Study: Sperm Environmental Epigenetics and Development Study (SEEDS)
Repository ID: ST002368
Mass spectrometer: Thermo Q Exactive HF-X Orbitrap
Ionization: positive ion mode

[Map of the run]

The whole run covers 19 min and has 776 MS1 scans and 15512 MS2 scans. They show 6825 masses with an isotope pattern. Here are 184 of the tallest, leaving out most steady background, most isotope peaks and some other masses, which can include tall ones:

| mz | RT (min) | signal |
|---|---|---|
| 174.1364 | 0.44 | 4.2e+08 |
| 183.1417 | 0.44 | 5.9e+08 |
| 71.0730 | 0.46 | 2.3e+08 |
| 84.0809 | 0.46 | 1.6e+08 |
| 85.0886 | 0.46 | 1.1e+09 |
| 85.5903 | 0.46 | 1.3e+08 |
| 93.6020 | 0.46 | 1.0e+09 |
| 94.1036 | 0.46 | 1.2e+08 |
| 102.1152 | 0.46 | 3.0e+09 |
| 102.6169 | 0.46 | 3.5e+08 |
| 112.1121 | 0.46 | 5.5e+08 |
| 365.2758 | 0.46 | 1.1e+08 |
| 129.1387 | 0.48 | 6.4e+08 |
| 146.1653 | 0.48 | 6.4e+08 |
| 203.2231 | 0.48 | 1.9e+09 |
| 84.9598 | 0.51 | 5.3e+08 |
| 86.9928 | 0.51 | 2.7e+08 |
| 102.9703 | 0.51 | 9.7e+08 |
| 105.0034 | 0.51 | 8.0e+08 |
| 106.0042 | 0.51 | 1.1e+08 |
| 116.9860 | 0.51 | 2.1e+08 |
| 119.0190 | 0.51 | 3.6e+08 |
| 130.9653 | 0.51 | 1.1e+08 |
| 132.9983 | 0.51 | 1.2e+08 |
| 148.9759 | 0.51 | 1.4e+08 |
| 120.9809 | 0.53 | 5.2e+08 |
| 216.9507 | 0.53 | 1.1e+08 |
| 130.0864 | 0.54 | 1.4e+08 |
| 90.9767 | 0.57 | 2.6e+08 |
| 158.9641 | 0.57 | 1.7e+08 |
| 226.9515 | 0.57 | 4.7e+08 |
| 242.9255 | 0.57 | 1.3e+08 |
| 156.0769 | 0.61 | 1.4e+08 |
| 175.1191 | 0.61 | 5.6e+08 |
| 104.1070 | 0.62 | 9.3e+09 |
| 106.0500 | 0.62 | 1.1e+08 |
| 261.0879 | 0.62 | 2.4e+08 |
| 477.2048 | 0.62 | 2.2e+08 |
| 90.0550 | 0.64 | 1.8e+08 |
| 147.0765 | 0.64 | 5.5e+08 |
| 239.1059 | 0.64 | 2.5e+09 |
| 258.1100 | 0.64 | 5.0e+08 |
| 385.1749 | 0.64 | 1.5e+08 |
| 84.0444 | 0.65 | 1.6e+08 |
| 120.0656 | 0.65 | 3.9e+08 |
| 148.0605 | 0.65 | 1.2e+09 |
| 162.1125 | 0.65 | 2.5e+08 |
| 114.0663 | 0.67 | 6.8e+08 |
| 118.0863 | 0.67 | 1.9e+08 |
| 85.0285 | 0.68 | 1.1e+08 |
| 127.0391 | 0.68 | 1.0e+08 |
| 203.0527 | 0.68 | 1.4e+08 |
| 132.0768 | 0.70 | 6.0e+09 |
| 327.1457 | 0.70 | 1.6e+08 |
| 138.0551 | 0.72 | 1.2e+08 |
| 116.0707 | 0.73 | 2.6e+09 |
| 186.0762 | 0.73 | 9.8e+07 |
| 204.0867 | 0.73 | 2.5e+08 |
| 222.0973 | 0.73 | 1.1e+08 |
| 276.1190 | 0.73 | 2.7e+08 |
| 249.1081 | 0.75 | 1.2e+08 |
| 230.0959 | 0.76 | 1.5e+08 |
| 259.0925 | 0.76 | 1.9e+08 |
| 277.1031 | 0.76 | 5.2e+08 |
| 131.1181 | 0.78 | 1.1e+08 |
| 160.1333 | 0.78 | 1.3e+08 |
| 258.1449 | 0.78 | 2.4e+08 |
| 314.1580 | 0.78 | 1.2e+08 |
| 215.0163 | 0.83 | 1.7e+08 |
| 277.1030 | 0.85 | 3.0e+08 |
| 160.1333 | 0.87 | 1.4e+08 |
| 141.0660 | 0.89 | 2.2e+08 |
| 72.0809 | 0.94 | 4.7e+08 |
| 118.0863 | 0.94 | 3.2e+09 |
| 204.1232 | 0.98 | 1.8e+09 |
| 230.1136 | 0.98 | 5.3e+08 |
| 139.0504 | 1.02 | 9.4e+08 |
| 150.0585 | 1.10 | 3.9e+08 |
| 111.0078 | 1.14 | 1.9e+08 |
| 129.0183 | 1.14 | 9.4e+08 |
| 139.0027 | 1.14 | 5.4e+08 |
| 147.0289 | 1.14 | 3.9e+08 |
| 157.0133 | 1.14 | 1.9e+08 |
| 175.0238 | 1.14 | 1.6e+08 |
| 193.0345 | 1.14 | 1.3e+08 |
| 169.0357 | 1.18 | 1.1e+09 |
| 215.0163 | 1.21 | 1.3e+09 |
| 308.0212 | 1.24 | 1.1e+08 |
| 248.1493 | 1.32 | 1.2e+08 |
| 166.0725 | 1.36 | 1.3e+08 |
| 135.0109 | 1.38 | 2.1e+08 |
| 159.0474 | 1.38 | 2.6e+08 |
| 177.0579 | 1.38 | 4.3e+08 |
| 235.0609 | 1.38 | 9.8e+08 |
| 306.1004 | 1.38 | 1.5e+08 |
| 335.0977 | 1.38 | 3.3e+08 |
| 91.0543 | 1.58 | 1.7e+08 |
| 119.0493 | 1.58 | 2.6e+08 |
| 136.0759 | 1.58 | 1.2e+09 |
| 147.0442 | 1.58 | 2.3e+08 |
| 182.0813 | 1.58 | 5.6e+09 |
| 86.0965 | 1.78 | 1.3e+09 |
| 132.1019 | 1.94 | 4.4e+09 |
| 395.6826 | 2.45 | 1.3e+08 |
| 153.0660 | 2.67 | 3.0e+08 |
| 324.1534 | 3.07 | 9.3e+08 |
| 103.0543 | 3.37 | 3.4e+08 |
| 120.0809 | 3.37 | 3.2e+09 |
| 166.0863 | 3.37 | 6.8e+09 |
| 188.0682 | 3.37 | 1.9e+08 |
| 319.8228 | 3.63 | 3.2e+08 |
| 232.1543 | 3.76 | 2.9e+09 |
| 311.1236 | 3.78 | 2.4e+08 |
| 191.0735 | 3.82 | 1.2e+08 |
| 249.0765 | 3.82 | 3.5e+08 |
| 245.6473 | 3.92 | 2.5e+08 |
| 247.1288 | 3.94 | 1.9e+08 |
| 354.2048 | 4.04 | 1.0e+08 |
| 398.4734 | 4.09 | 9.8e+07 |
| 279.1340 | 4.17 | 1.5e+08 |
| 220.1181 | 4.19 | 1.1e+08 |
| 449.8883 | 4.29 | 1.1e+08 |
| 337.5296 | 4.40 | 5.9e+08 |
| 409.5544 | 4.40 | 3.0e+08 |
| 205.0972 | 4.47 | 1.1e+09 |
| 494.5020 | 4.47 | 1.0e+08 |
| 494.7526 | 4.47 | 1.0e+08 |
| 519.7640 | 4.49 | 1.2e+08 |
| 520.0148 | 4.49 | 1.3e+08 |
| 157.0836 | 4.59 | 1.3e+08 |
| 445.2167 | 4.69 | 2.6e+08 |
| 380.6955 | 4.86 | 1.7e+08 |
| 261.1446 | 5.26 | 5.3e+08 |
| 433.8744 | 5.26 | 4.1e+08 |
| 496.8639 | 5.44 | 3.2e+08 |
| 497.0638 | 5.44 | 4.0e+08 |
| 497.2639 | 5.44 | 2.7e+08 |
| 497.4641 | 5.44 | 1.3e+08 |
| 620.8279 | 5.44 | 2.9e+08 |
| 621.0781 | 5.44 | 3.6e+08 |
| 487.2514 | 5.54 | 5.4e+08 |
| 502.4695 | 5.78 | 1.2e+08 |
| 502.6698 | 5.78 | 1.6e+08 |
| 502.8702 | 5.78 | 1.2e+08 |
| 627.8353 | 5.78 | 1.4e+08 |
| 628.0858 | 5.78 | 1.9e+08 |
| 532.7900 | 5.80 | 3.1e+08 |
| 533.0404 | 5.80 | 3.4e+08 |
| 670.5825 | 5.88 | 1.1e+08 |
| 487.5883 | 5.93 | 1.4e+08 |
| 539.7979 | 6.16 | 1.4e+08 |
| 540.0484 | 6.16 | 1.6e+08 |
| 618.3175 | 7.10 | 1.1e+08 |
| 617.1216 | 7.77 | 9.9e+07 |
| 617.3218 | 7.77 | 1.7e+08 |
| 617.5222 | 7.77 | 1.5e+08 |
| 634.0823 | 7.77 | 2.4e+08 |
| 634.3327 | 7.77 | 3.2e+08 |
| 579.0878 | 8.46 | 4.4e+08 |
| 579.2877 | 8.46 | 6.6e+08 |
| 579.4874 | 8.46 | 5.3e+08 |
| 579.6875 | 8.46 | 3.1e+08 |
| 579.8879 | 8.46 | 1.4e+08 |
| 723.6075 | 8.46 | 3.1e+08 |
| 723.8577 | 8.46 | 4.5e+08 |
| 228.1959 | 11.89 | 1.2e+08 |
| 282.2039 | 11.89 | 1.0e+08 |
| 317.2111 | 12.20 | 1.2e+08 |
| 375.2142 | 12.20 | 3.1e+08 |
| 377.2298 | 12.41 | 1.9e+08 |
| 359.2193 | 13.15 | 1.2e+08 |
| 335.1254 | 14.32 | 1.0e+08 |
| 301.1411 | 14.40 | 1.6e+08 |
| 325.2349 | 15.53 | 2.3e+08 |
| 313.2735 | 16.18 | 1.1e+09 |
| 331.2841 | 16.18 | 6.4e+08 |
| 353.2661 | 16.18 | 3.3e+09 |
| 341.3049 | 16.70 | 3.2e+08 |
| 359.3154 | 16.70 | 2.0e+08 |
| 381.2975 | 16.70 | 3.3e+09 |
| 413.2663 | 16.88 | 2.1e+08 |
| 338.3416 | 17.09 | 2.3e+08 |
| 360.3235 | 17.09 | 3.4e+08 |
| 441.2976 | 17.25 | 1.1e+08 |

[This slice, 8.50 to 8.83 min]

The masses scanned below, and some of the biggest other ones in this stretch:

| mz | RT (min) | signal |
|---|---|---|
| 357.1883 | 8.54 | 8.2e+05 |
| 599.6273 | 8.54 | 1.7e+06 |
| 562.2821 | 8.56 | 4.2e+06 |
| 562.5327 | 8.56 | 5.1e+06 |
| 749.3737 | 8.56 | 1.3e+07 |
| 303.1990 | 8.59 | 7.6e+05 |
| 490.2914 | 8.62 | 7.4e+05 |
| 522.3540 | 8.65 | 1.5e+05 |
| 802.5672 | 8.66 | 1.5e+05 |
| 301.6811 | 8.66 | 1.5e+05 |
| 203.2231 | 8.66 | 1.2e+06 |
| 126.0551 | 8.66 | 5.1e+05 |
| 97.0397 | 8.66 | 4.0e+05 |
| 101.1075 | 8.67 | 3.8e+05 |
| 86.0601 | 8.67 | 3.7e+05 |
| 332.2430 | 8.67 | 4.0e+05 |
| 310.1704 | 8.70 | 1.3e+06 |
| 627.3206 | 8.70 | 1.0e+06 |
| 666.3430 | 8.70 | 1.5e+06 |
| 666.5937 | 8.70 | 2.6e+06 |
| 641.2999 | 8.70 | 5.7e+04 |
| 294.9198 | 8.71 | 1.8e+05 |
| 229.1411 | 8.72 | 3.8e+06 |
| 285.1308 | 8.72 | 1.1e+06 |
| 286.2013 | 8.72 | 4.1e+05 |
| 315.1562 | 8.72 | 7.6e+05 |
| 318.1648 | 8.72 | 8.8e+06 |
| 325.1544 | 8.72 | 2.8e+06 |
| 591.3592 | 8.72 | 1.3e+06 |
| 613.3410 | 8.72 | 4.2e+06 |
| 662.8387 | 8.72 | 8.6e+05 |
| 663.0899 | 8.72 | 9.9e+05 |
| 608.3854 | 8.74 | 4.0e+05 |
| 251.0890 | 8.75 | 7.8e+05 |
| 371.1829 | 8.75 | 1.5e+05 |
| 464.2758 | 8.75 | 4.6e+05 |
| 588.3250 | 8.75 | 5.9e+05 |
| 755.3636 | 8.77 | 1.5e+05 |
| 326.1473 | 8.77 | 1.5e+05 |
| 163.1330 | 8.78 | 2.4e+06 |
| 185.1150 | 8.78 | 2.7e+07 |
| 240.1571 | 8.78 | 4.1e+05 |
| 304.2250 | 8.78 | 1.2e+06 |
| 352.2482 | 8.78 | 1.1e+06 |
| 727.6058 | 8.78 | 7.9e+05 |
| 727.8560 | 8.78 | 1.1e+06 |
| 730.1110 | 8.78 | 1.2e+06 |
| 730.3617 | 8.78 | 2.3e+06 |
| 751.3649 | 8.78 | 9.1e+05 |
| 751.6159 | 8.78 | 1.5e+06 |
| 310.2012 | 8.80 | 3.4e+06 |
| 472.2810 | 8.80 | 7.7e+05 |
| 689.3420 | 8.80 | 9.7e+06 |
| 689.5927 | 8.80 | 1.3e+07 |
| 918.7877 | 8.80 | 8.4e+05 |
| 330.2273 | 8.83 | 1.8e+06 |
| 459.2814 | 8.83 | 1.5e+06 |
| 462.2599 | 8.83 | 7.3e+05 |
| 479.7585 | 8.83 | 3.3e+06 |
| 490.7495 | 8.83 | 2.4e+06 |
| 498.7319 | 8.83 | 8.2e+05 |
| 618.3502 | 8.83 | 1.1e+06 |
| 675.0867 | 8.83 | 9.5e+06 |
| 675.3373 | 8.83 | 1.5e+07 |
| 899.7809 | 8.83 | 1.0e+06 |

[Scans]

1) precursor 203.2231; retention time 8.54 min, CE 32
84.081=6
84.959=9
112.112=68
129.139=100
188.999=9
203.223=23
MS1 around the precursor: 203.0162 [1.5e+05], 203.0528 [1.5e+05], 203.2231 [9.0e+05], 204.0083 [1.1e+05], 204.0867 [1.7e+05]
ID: C10H26N4, seen as [M+H]+. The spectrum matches Spermine, C(CCN)NCCCCNCCCN (MSI level 2).
Fragment ions:
- 203.223: precursor
- 129.139: C7H17N2+ (C3H10N2 lost)
- 84.081: C5H10N+

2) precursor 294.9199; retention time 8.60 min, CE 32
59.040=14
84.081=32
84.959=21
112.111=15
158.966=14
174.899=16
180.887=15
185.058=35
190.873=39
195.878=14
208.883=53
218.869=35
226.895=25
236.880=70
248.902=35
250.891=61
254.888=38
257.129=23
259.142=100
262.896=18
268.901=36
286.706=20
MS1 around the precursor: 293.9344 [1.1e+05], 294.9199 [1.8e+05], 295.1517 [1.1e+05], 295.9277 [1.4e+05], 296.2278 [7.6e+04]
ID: Reads as inorganic or metal-containing ion. The spectrum may be mixed.

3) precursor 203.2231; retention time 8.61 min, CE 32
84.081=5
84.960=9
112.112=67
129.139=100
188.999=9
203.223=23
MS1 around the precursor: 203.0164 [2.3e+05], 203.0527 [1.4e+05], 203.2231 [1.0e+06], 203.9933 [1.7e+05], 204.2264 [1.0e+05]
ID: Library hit: Spermine; C10H26N4; [M+H]+; NCCCNCCCCNCCCN. Compound class: Organonitrogen compounds.
Fragment ions:
- 203.223: precursor
- 129.139: C7H17N2+ (C3H10N2 lost)
- 84.081: C5H10N+

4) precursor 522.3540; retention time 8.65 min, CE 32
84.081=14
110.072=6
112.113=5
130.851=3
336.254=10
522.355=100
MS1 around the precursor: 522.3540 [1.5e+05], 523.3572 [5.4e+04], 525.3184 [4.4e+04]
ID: Best ion formula, uncertain: C28H48N3O6+.
Fragment ions:
- 522.355: precursor
- 336.254: C20H34NO3+
- 112.113: C7H14N+
- 110.072: C5H8N3+
- 84.081: C5H10N+

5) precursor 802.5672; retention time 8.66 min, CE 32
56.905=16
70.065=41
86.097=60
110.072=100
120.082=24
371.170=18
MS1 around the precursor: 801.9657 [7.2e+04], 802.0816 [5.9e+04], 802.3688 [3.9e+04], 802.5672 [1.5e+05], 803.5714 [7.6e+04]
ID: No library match. No confident formula. Low-mass fragments fit 110.072 C5H8N3+, 86.097 C5H12N+, 70.065 C4H8N+. Often a marker: 110.072 (histidine immonium), 86.097 (leucine or isoleucine immonium), 70.065 (proline immonium); isomers are possible. The spectrum may be mixed.

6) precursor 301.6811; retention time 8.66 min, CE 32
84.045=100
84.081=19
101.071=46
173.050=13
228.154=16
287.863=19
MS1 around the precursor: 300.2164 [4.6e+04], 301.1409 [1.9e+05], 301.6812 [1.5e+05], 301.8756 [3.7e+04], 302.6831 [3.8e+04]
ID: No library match. No confident formula. Low-mass fragments fit 101.071 C4H9N2O+, 84.081 C5H10N+, 84.045 C4H6NO+. Often a marker: 84.081 (lysine or pipecolate immonium), 84.045 (glutamate or glutamine fragment); isomers are possible. The spectrum may be mixed.

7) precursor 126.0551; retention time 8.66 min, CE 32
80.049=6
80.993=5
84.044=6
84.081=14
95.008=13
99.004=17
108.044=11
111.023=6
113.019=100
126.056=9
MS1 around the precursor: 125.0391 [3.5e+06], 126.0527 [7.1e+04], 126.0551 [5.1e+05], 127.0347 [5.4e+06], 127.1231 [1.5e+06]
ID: Best ion formula, uncertain: C6H8NO2+. Much of the strong signal is not assigned to this ion.

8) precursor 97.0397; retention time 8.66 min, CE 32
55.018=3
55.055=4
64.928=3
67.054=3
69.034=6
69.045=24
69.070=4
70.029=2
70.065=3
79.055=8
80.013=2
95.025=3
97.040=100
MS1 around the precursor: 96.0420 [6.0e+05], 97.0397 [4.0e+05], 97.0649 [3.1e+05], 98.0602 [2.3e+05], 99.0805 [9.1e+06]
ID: Ion C4H5N2O+, likely [M+H]+ of C4H4N2O; structure open. The spectrum may be mixed.

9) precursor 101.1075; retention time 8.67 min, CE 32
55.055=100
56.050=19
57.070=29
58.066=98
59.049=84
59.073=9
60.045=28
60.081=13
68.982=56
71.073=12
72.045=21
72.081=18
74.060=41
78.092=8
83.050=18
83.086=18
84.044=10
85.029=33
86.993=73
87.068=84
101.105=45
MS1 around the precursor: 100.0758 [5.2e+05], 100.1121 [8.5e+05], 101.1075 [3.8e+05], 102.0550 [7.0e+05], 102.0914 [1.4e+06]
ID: Ion formula C5H13N2+; adduct and structure open. Another ion of the same compound would help confirm this. Much of the strong signal is not assigned to this ion. The spectrum may be mixed.

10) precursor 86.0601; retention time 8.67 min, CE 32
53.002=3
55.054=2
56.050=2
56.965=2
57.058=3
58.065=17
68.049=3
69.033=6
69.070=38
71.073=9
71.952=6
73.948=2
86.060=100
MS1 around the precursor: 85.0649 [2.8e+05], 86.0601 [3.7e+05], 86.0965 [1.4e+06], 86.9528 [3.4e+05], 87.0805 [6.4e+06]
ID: Ion formula C4H8NO+; adduct and structure open. Possibly formed in the source. The spectrum may be mixed.

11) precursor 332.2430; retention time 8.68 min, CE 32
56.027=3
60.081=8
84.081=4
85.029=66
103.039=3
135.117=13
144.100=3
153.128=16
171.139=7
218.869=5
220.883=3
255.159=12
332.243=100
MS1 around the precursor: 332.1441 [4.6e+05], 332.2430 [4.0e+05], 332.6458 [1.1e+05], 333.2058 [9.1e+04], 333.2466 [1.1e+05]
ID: Likely the lipid CAR 10:0;O (C17H33NO5, [M+H]+). The spectrum may be mixed.
Fragment ions:
- 332.243: precursor
- 255.159: C14H23O4+
- 171.139: C10H19O2+
- 153.128: C10H17O+
- 135.117: C10H15+
- 103.039: C4H7O3+
- 85.029: C4H5O2+
- 84.081: C5H10N+
- 60.081: C3H10N+

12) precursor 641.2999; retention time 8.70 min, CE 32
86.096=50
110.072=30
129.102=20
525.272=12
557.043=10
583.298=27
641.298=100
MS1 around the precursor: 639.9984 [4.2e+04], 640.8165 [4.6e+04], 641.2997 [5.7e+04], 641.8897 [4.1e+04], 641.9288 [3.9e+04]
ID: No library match. No confident formula. Low-mass fragments fit 129.102 C6H13N2O+, 110.072 C5H8N3+, 86.096 C5H12N+. Often a marker: 110.072 (histidine immonium), 86.096 (leucine or isoleucine immonium); isomers are possible. The spectrum may be mixed.

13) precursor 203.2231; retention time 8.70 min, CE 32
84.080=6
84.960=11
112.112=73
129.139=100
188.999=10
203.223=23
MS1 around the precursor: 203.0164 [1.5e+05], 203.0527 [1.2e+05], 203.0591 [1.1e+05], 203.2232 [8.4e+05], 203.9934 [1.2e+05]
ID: Putatively Spermine (C10H26N4, [M+H]+): NCCCNCCCCNCCCN A positional isomer or stereoisomer could give the same spectrum.
Fragment ions:
- 203.223: precursor
- 129.139: C7H17N2+ (C3H10N2 lost)
- 84.080: C5H10N+

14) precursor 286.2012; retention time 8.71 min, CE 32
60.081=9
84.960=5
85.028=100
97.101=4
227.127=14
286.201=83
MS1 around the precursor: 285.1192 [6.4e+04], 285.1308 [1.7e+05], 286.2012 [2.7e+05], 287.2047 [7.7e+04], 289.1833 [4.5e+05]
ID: Ion formula C15H28NO4+; adduct and structure open. Class: Fatty Acyls.
Fragment ions:
- 286.201: precursor
- 97.101: C7H13+
- 85.028: C4H5O2+
- 60.081: C3H10N+

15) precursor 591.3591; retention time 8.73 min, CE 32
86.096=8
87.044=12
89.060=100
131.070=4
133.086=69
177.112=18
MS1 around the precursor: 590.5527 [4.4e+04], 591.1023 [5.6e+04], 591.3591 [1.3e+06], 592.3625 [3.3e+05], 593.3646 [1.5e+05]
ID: [M+H]+ of HO-PEG13-OH (C26H54O14); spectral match. OCCOCCOCCOCCOCCOCCOCCOCCOCCOCCOCCOCCOCCO.
Fragment ions:
- 177.112: C8H17O4+
- 133.086: C6H13O3+
- 131.070: C6H11O3+
- 89.060: C4H9O2+
- 87.044: C4H7O2+

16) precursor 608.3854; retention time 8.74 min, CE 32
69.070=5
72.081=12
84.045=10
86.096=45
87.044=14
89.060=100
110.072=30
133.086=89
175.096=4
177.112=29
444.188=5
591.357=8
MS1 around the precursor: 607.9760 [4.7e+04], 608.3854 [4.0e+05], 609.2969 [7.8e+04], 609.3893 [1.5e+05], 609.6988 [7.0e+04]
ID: Ion formula C26H58NO14+; adduct and structure open.
Fragment ions:
- 591.357: C26H55O14+ (NH3 lost)
- 177.112: C8H17O4+
- 175.096: C8H15O4+
- 133.086: C6H13O3+
- 89.060: C4H9O2+
- 87.044: C4H7O2+
- 69.070: C5H9+

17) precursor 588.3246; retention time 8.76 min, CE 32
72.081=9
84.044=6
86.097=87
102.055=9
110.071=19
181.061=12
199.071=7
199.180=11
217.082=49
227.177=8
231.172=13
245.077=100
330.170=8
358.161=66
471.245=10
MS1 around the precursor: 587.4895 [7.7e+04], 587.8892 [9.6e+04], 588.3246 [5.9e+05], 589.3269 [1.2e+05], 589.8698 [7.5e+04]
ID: Ion C26H46N5O10+, likely [M+H]+ of C26H45N5O10; structure open.
Fragment ions:
- 471.245: C21H35N4O8+
- 358.161: C15H24N3O7+
- 245.077: C9H13N2O6+
- 217.082: C8H13N2O5+
- 199.071: C8H11N2O4+
- 181.061: C8H9N2O3+
- 110.071: C5H8N3+
- 102.055: C4H8NO2+
- 86.097: C5H12N+
- 84.044: C4H6NO+
- 72.081: C4H10N+

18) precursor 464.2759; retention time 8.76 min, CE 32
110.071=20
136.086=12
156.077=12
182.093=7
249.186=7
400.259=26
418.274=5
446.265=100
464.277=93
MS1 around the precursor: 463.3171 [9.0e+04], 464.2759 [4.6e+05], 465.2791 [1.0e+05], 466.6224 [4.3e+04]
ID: Ion C24H38N3O6+, likely [M+H]+ of C24H37N3O6; structure open.
Fragment ions:
- 464.277: precursor
- 446.265: C24H36N3O5+ (H2O lost)
- 400.259: C23H34N3O3+ (CH2O2 + H2O lost)
- 249.186: C16H25O2+
- 182.093: C8H12N3O2+
- 156.077: C6H10N3O2+
- 136.086: C7H10N3+
- 110.071: C5H8N3+

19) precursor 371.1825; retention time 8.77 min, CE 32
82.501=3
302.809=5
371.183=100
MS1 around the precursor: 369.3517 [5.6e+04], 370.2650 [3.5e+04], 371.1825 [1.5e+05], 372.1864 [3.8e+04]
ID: Ion formula C20H28NaO5+; adduct and structure open. Another ion of the same compound would help confirm this.

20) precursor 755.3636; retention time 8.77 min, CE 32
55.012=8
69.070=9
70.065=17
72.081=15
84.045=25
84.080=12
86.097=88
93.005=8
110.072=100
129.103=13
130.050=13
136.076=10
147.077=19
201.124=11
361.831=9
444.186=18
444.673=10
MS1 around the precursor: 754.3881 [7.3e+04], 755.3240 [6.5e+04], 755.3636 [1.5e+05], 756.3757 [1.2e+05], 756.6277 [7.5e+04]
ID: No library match. No confident formula. Low-mass fragments fit 136.076 C8H10NO+, 130.050 C5H8NO3+, 129.103 C6H13N2O+, 110.072 C5H8N3+, 86.097 C5H12N+, 84.080 C5H10N+, 84.045 C4H6NO+, 72.081 C4H10N+, 70.065 C4H8N+, 69.070 C5H9+. Often a marker: 110.072 (histidine immonium), 86.097 (leucine or isoleucine immonium), 84.045 (glutamate or glutamine fragment); isomers are possible. The spectrum may be mixed.

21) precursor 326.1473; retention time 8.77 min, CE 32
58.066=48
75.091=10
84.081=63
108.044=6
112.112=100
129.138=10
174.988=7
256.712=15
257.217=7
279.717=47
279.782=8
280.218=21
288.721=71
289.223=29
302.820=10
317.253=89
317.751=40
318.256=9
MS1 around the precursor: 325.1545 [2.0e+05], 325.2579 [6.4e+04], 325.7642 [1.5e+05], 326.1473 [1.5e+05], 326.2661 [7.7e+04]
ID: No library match. No confident formula. Low-mass fragments fit 112.112 C7H14N+, 84.081 C5H10N+, 75.091 C3H11N2+, 58.066 C3H8N+. Often a marker: 84.081 (lysine or pipecolate immonium); isomers are possible. The spectrum may be mixed.

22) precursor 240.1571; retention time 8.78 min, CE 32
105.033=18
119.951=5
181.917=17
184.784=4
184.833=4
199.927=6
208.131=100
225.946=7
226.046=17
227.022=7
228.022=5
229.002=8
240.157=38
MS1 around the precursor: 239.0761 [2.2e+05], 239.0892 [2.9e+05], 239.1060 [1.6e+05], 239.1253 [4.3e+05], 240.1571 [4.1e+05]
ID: Best ion formula, uncertain: C11H23NNaO3+. Another ion of the same compound would help confirm this.
Fragment ions:
- 240.157: precursor
- 208.131: C10H19NNaO2+ (CH4O lost)

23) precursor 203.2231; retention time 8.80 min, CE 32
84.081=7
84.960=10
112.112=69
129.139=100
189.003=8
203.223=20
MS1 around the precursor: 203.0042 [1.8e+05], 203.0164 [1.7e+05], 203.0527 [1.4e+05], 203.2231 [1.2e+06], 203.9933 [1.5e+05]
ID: Spermine, C10H26N4, [M+H]+, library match (level 2). SMILES NCCCNCCCCNCCCN.
Fragment ions:
- 203.223: precursor
- 129.139: C7H17N2+ (C3H10N2 lost)
- 84.081: C5H10N+

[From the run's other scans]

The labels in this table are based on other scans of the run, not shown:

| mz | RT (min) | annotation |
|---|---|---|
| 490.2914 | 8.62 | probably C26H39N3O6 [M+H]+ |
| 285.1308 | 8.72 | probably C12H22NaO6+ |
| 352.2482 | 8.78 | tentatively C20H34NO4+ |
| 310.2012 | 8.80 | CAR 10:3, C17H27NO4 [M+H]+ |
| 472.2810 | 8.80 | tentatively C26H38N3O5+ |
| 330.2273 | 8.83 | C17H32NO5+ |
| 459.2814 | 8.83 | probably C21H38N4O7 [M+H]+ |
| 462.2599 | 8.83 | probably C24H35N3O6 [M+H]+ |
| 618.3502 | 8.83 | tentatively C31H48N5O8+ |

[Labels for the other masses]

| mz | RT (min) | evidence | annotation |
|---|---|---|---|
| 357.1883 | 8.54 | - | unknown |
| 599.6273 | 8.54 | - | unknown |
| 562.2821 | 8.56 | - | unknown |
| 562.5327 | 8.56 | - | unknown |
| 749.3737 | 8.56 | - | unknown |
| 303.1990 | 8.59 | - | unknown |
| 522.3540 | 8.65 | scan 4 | tentatively C28H48N3O6+ |
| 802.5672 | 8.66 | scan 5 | unknown |
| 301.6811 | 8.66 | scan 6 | unknown |
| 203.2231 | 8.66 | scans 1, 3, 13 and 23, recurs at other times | putatively Spermine, C10H26N4 [M+H]+ (perhaps background, or a peak's tail) |
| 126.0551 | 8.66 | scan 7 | tentatively C6H8NO2+ (the spectrum may be mixed) |
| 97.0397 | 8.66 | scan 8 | probably C4H4N2O [M+H]+ (the spectrum may be mixed) |
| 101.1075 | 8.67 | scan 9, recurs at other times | probably C5H13N2+ (the spectrum may be mixed) (perhaps background, or a peak's tail) |
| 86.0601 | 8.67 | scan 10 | probably C4H8NO+ (the spectrum may be mixed) |
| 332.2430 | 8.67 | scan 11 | likely CAR 10:0;O, C17H33NO5 [M+H]+ (the spectrum may be mixed) |
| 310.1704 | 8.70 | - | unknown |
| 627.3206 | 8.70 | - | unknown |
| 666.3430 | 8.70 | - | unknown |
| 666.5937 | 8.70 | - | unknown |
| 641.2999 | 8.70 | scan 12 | unknown |
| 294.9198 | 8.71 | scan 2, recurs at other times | probably an inorganic or metal-containing ion (perhaps background, or a peak's tail) |
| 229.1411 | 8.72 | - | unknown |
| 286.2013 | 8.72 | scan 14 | C15H28NO4+ |
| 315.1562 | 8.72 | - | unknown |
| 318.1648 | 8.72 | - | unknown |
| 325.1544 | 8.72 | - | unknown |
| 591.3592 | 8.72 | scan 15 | putatively HO-PEG13-OH, C26H54O14 [M+H]+, usually a lab contaminant |
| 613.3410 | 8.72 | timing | probably [M+Na]+ of the molecule that gives 591.3592 (putatively HO-PEG13-OH), usually a lab contaminant |
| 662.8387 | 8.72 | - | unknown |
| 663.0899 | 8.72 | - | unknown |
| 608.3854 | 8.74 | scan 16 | C26H58NO14+ |
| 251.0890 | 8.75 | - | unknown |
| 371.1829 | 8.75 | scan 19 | probably C20H28NaO5+ |
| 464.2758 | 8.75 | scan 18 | probably C24H37N3O6 [M+H]+ |
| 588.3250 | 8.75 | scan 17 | probably C26H45N5O10 [M+H]+ |
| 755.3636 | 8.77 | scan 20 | unknown |
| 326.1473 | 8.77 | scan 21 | unknown |
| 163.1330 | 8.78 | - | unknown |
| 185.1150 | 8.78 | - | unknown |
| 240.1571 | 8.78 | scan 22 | tentatively C11H23NNaO3+ |
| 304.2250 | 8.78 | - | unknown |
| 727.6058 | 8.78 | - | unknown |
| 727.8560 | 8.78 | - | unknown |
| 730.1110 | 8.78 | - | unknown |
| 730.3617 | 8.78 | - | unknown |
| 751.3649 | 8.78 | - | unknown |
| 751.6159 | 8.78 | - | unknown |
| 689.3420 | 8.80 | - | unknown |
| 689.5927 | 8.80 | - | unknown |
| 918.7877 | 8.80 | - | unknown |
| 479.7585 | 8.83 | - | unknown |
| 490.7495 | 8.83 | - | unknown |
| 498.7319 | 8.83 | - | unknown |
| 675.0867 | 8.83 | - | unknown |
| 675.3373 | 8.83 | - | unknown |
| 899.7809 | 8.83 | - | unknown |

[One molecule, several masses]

- At 8.72 min, 2 masses probably come from one molecule, putatively HO-PEG13-OH (C26H54O14), usually a lab contaminant: 591.3592 [M+H]+ and 613.3410 [M+Na]+.